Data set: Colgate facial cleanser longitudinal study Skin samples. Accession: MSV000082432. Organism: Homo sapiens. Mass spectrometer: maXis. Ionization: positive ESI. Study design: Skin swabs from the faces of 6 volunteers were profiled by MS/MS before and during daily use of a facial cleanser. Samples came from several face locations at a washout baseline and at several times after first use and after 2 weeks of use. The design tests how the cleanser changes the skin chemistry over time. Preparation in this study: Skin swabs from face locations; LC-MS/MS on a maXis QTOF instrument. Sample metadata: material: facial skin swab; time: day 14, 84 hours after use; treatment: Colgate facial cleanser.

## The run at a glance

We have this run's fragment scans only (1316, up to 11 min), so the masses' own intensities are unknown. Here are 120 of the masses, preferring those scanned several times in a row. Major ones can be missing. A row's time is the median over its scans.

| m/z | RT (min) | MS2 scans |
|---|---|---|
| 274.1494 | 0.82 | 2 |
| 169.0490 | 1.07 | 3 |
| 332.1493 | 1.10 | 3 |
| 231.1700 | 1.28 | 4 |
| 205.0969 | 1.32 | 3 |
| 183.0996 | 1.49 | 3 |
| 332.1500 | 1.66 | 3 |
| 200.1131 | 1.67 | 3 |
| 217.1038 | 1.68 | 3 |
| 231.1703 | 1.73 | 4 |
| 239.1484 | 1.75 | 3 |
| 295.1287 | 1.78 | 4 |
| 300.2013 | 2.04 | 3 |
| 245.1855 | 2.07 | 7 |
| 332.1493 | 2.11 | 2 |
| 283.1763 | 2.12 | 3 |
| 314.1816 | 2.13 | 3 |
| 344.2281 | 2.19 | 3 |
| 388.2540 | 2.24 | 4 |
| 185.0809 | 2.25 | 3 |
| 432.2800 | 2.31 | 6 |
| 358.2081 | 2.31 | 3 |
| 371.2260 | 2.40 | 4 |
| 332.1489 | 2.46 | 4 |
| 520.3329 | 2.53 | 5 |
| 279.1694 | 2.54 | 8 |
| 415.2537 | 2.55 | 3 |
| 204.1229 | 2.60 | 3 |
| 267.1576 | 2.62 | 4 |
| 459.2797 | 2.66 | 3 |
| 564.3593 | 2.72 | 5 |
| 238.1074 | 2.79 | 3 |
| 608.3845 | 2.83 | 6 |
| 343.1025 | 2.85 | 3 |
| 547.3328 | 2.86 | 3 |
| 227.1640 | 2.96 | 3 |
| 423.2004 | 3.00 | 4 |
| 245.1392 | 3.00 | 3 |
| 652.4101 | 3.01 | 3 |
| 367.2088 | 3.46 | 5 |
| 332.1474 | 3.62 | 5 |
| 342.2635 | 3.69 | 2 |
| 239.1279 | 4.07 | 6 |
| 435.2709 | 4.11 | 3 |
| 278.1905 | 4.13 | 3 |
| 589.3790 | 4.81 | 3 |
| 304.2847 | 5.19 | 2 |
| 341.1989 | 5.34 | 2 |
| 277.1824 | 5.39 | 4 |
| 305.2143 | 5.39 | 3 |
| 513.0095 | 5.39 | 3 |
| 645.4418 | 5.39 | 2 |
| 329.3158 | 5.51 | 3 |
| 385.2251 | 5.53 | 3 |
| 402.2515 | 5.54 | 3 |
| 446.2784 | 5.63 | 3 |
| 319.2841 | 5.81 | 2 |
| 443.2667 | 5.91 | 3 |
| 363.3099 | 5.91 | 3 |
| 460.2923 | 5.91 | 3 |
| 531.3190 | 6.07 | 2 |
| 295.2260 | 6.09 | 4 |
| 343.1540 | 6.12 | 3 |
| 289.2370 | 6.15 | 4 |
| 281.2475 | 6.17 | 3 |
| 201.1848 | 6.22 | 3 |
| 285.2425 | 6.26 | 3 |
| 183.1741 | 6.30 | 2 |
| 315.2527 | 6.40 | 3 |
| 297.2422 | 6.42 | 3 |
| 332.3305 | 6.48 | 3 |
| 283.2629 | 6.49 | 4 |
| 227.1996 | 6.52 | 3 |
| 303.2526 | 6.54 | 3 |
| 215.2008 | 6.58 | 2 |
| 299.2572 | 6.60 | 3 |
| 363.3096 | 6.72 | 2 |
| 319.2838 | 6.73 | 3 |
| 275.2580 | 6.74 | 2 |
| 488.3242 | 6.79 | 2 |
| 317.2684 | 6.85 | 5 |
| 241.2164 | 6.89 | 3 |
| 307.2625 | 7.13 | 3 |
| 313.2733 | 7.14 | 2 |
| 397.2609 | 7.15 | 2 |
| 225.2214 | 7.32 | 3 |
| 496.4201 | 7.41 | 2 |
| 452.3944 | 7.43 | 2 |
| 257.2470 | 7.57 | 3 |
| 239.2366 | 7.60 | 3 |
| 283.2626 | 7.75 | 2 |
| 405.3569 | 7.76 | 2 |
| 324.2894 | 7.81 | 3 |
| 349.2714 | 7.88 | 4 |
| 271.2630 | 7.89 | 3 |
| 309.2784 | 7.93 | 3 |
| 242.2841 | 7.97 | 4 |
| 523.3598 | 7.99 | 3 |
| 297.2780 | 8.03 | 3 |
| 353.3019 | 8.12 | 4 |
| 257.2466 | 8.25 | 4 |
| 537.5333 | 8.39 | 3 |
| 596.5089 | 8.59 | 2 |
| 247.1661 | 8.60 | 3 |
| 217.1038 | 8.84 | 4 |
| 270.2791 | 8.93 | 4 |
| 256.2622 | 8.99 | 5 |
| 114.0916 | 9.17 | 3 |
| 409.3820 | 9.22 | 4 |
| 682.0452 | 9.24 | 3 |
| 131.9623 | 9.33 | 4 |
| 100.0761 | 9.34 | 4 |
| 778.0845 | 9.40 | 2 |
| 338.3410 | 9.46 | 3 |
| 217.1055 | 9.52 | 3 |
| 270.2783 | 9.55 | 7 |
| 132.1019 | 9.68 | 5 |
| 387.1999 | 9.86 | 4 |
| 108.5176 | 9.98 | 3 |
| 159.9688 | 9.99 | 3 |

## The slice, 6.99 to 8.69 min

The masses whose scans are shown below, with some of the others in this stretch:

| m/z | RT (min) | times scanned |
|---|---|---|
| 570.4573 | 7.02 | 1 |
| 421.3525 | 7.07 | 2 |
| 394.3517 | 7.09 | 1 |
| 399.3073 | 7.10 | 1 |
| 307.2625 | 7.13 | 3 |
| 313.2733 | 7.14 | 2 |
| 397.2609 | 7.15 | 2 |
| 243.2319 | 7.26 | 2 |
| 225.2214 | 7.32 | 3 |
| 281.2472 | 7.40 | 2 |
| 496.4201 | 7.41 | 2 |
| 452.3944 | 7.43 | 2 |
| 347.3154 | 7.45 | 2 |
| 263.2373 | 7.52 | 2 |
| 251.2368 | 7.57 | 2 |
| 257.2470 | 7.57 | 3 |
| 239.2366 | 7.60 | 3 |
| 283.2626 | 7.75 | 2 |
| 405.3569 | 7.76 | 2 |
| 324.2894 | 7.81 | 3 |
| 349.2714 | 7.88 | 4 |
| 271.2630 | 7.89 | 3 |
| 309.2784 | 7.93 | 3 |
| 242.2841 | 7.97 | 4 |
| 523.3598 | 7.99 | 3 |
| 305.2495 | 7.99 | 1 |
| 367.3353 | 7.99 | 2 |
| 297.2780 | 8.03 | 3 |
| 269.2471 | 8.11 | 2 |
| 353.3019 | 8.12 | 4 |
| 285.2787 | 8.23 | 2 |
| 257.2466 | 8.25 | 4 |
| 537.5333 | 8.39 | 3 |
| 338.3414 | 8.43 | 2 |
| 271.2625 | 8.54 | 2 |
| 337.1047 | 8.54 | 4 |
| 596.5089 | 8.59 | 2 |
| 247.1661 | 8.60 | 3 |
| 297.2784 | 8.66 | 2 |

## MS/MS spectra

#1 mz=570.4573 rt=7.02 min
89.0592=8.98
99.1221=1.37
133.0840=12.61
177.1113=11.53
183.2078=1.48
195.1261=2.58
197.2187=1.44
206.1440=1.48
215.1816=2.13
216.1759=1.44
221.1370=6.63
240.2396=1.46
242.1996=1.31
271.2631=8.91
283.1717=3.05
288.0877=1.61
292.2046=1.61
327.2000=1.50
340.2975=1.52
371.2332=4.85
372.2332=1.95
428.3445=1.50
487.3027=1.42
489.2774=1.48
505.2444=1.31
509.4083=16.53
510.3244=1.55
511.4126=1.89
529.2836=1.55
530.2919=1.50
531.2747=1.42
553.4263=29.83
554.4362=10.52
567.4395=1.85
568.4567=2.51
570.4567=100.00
C29H64NO9+; most likely C29H60O9 as [M+NH4]+. No structure assigned.
Structure candidates for C29H60O9 [M+NH4]+, most likely first: CCCCCCCCCCCCCOCCOCCOCCOCCOCCOCCOCCOCCO: 33%; CC(C)CCCCCCCCCCOCCOCCOCCOCCOCCOCCOCCOCCO: 7%; other: 60%
Peaks: 89.0592: C4H9O2+; 177.1113: C8H17O4+; 216.1759: C15H22N+; 221.1370: C10H21O5+; 271.2631: C17H35O2+; 327.2000: C14H31O8+; 509.4083: C27H57O8+ loss of C2H7NO; 553.4263: C29H61O9+ loss of NH3; 570.4567: C29H64NO9+ precursor

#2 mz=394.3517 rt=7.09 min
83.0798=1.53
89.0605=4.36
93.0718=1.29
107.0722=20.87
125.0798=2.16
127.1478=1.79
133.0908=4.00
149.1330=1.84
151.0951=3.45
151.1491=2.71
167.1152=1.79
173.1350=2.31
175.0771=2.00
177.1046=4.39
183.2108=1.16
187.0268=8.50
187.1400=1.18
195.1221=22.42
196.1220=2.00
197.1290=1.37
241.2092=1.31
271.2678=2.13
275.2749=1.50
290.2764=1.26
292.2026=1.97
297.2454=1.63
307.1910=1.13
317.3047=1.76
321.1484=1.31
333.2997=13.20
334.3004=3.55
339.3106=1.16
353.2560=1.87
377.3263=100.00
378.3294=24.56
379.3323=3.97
The ion is C21H48NO5+. Likely class: Organooxygen compounds.
Peaks: 195.1221: C8H19O5+; 333.2997: C19H41O4+ loss of C2H7NO; 377.3263: C21H45O5+ loss of NH3

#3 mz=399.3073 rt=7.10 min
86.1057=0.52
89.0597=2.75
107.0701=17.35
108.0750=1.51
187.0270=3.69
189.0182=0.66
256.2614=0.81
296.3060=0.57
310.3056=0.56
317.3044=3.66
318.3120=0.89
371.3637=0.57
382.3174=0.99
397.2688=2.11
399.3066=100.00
C21H44NaO5+; most likely C21H44O5 as [M+Na]+. No structure assigned. Another ion of the same compound would help confirm this.
Peaks: 107.0701: C4H11O3+; 317.3044: C19H41O3+ loss of C2H3NaO2; 399.3066: C21H44NaO5+ precursor

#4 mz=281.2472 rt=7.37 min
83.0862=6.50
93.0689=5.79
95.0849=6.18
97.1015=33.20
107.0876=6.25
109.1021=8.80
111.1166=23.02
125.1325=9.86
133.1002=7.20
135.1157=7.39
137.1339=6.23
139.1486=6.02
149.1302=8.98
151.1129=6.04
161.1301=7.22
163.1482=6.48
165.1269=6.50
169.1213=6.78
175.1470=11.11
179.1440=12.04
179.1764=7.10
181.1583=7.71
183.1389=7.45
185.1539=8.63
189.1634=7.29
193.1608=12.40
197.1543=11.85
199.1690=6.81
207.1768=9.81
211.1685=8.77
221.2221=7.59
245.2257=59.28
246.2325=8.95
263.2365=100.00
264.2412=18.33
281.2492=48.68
The ion is C18H33O2+.
Peaks: 83.0862: C6H11+; 93.0689: C7H9+; 95.0849: C7H11+; 97.1015: C7H13+; 109.1021: C8H13+; 111.1166: C8H15+; 125.1325: C9H17+; 133.1002: C10H13+; 135.1157: C10H15+; 139.1486: C10H19+; 151.1129: C10H15O+; 163.1482: C12H19+; 165.1269: C11H17O+; 169.1213: C10H17O2+; 179.1440: C12H19O+; 181.1583: C12H21O+; 183.1389: C11H19O2+ loss of C7H14; 185.1539: C11H21O2+ loss of C7H12; 197.1543: C12H21O2+ loss of C6H12; 199.1690: C12H23O2+ loss of C6H10; 211.1685: C13H23O2+ loss of C5H10; 245.2257: C18H29+ loss of 2 H2O; 263.2365: C18H31O+ loss of H2O; 281.2492: C18H33O2+ precursor

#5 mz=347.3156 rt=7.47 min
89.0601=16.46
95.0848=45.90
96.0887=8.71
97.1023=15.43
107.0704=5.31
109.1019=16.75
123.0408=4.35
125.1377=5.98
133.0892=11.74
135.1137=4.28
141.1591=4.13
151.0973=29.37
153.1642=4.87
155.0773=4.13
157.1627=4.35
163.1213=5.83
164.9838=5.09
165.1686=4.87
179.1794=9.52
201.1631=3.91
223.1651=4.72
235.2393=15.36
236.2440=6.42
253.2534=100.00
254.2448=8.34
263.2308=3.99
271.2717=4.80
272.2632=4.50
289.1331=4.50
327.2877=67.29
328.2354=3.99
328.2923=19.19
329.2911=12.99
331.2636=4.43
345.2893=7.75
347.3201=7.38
C20H43O4+; most likely C20H42O4 as [M+H]+. No structure assigned.
Structure candidates for C20H42O4 [M+H]+, most likely first: 2-[2-(2-tetradecoxyethoxy)ethoxy]ethanol, CCCCCCCCCCCCCCOCCOCCOCCO: 43%; other: 57%
Peaks: 95.0848: C7H11+; 97.1023: C7H13+; 107.0704: C4H11O3+; 109.1019: C8H13+; 151.0973: C6H15O4+; 153.1642: C11H21+; 179.1794: C13H23+; 253.2534: C17H33O+

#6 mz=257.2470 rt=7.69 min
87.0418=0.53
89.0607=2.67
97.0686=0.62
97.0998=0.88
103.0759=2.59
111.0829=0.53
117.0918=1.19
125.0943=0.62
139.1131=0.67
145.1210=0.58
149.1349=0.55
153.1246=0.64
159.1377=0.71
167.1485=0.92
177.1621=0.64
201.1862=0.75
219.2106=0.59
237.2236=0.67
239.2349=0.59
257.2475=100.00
The ion is C16H33O2+. Possibly formed in the source.
Peaks: 97.0998: C7H13+; 103.0759: C5H11O2+; 117.0918: C6H13O2+; 145.1210: C8H17O2+; 159.1377: C9H19O2+ loss of C7H14; 201.1862: C12H25O2+ loss of C4H8; 239.2349: C16H31O+ loss of H2O; 257.2475: C16H33O2+ precursor

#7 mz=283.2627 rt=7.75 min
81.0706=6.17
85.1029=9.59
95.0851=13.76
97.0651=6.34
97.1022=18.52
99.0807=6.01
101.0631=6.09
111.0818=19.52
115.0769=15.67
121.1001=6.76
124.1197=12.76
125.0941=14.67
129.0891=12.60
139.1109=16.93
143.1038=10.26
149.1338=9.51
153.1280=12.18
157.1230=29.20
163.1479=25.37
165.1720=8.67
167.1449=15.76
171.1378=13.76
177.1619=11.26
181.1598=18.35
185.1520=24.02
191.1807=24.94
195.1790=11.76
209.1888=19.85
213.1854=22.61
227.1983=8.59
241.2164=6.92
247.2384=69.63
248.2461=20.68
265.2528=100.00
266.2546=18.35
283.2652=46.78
The ion is C18H35O2+.
Peaks: 81.0706: C6H9+; 95.0851: C7H11+; 97.0651: C6H9O+; 97.1022: C7H13+; 99.0807: C6H11O+; 121.1001: C9H13+; 139.1109: C9H15O+; 153.1280: C10H17O+; 157.1230: C9H17O2+; 171.1378: C10H19O2+; 181.1598: C12H21O+; 185.1520: C11H21O2+ loss of C7H14; 209.1888: C14H25O+ loss of C4H10O; 213.1854: C13H25O2+ loss of C5H10; 241.2164: C15H29O2+ loss of C3H6; 265.2528: C18H33O+ loss of H2O; 283.2652: C18H35O2+ precursor

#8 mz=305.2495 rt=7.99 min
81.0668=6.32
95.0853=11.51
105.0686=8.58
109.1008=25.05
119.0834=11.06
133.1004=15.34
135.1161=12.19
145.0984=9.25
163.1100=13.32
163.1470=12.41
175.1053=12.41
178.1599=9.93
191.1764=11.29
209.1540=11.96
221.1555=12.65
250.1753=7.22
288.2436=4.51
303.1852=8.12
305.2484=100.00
Best ion formula, uncertain: C20H33O2+. This scan alone may not settle the call.

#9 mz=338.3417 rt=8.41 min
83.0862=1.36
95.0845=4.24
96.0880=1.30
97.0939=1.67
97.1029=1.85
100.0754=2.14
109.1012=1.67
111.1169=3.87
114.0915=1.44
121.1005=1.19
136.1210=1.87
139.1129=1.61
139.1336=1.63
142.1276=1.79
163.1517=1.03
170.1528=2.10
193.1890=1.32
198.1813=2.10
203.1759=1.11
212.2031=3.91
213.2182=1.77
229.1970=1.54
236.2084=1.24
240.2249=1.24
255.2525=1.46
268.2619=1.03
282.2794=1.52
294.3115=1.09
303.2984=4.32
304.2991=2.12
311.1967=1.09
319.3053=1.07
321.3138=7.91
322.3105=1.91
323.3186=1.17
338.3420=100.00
Probably FA 22:1 amide, C22H43NO, as [M+H]+.

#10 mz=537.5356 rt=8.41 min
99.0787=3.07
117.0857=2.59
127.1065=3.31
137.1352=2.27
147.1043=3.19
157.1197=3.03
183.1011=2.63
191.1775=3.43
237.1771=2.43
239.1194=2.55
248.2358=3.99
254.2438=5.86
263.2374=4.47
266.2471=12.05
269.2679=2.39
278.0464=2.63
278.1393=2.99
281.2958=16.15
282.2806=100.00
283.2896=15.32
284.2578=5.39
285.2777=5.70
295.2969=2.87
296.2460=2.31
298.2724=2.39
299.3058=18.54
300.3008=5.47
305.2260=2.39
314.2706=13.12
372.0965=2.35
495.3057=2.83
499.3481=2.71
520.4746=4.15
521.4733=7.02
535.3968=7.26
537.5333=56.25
C34H69N2O2+; most likely C34H68N2O2 as [M+H]+. No structure assigned. This scan alone may not settle the call.
Structure candidates for C34H68N2O2 [M+H]+, most likely first: N-[2-(hexadecanoylamino)ethyl]hexadecanamide, CCCCCCCCCCCCCCCC(=O)NCCNC(=O)CCCCCCCCCCCCCCC: 24%; other: 76%
Peaks: 263.2374: C18H31O+; 266.2471: C17H32NO+; 281.2958: C18H37N2+; 282.2806: C18H36NO+; 284.2578: C17H34NO2+; 285.2777: C18H37O2+; 299.3058: C18H39N2O+; 537.5333: C34H69N2O2+ precursor

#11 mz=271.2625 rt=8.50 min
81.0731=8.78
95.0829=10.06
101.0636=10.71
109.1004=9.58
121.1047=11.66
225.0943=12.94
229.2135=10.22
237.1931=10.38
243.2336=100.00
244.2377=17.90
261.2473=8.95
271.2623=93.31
Tentatively Ethyl pentadecanoate, CCCCCCCCCCCCCCC(=O)OCC or a related isomer (C17H34O2, [M+H]+). This scan alone may not settle the call.
Peaks: 109.1004: C8H13+; 243.2336: C15H31O2+ loss of C2H4; 271.2623: C17H35O2+ precursor

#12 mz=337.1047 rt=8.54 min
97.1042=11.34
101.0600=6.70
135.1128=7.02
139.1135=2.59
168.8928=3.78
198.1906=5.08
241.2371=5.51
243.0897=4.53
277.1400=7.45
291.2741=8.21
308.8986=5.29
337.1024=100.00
Best ion formula, uncertain: C18H18NaO5+. This scan alone may not settle the call.

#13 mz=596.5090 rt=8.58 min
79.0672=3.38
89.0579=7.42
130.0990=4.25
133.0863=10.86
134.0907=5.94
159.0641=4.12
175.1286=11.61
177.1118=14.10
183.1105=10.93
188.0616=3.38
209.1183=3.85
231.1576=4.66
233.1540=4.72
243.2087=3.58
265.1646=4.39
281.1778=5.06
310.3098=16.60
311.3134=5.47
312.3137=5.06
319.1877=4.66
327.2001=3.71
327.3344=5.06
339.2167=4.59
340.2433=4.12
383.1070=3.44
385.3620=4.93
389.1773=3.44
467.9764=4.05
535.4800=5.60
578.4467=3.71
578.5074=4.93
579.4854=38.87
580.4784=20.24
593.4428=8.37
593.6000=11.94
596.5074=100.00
Best ion formula, uncertain: C32H70NO8+. This scan alone may not settle the call.
Peaks: 159.0641: C7H11O4+; 209.1183: C12H17O3+; 231.1576: C12H23O4+; 233.1540: C15H21O2+; 243.2087: C18H27+; 265.1646: C12H25O6+; 310.3098: C20H40NO+; 327.2001: C14H31O8+; 579.4854: C32H67O8+ loss of NH3; 580.4784: C31H66NO8+ loss of CH4; 596.5074: C32H70NO8+ precursor

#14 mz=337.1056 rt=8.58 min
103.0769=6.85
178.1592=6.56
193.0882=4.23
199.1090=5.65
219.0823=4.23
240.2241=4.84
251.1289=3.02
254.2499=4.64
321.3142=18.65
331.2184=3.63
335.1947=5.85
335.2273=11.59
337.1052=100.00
Best ion formula, uncertain: C18H18NaO5+. This scan alone may not settle the call.

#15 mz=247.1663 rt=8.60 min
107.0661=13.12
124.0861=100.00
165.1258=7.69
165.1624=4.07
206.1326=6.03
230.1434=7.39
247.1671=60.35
Best ion formula, uncertain: C12H19N6+. This scan alone may not settle the call.
Peaks: 124.0861: C6H10N3+; 247.1671: C12H19N6+ precursor

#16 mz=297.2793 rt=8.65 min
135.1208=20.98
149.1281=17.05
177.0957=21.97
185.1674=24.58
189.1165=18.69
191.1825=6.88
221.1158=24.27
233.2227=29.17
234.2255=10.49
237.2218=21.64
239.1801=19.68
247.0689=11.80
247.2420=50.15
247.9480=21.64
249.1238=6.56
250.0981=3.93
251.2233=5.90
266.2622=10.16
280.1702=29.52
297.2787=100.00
The ion is C19H37O2+. This scan alone may not settle the call.

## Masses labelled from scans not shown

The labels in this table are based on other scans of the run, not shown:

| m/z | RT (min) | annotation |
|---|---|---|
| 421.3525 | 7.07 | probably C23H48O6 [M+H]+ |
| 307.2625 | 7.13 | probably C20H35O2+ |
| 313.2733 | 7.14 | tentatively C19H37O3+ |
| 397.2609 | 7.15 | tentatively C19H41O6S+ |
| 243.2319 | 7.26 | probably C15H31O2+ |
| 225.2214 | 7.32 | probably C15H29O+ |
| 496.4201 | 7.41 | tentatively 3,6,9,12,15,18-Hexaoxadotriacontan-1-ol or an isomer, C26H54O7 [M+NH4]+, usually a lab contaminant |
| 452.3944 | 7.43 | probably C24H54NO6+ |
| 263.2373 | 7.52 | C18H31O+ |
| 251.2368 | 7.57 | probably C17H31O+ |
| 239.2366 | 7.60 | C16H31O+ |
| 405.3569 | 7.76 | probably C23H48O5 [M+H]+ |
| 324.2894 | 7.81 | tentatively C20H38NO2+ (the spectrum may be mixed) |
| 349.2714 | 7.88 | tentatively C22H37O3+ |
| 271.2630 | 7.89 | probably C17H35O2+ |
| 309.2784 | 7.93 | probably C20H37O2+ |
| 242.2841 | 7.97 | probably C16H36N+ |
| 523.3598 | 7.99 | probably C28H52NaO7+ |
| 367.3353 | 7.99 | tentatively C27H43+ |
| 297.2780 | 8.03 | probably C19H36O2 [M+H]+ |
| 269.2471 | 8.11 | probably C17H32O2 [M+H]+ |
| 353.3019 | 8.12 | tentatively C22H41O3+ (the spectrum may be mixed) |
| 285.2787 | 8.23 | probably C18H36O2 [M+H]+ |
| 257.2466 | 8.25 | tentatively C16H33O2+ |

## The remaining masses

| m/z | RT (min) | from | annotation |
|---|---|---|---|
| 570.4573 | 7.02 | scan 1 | probably C29H60O9 [M+NH4]+, in a PEG-type series, so probably a contaminant |
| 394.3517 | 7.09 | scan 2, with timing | probably [M+NH4]+ of the molecule that gives 399.3073 (C21H44O5), in a PEG-type series, so probably a contaminant |
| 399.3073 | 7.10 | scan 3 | probably C21H44O5 [M+Na]+, in a PEG-type series, so probably a contaminant |
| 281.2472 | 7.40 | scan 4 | C18H33O2+ |
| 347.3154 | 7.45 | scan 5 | probably C20H42O4 [M+H]+ |
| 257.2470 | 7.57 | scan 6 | C16H33O2+ |
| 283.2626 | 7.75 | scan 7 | C18H35O2+ |
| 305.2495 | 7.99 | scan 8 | tentatively C20H33O2+ |
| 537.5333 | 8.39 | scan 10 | probably C34H68N2O2 [M+H]+ |
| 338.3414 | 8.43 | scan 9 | likely FA 22:1 amide, C22H43NO [M+H]+, usually a lab contaminant |
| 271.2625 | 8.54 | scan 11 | tentatively Ethyl pentadecanoate or an isomer, C17H34O2 [M+H]+ |
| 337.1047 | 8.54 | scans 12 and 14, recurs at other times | tentatively C18H18NaO5+ (perhaps background, or a peak's tail) |
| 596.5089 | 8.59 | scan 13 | tentatively C32H70NO8+ |
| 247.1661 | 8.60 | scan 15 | tentatively C12H19N6+ |
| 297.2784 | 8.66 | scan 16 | probably C19H37O2+ |

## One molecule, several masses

- At 7.10 min, 2 masses probably come from one molecule, C21H44O5, in a PEG-type series, so probably a contaminant: 399.3073 [M+Na]+ and 394.3517 [M+NH4]+.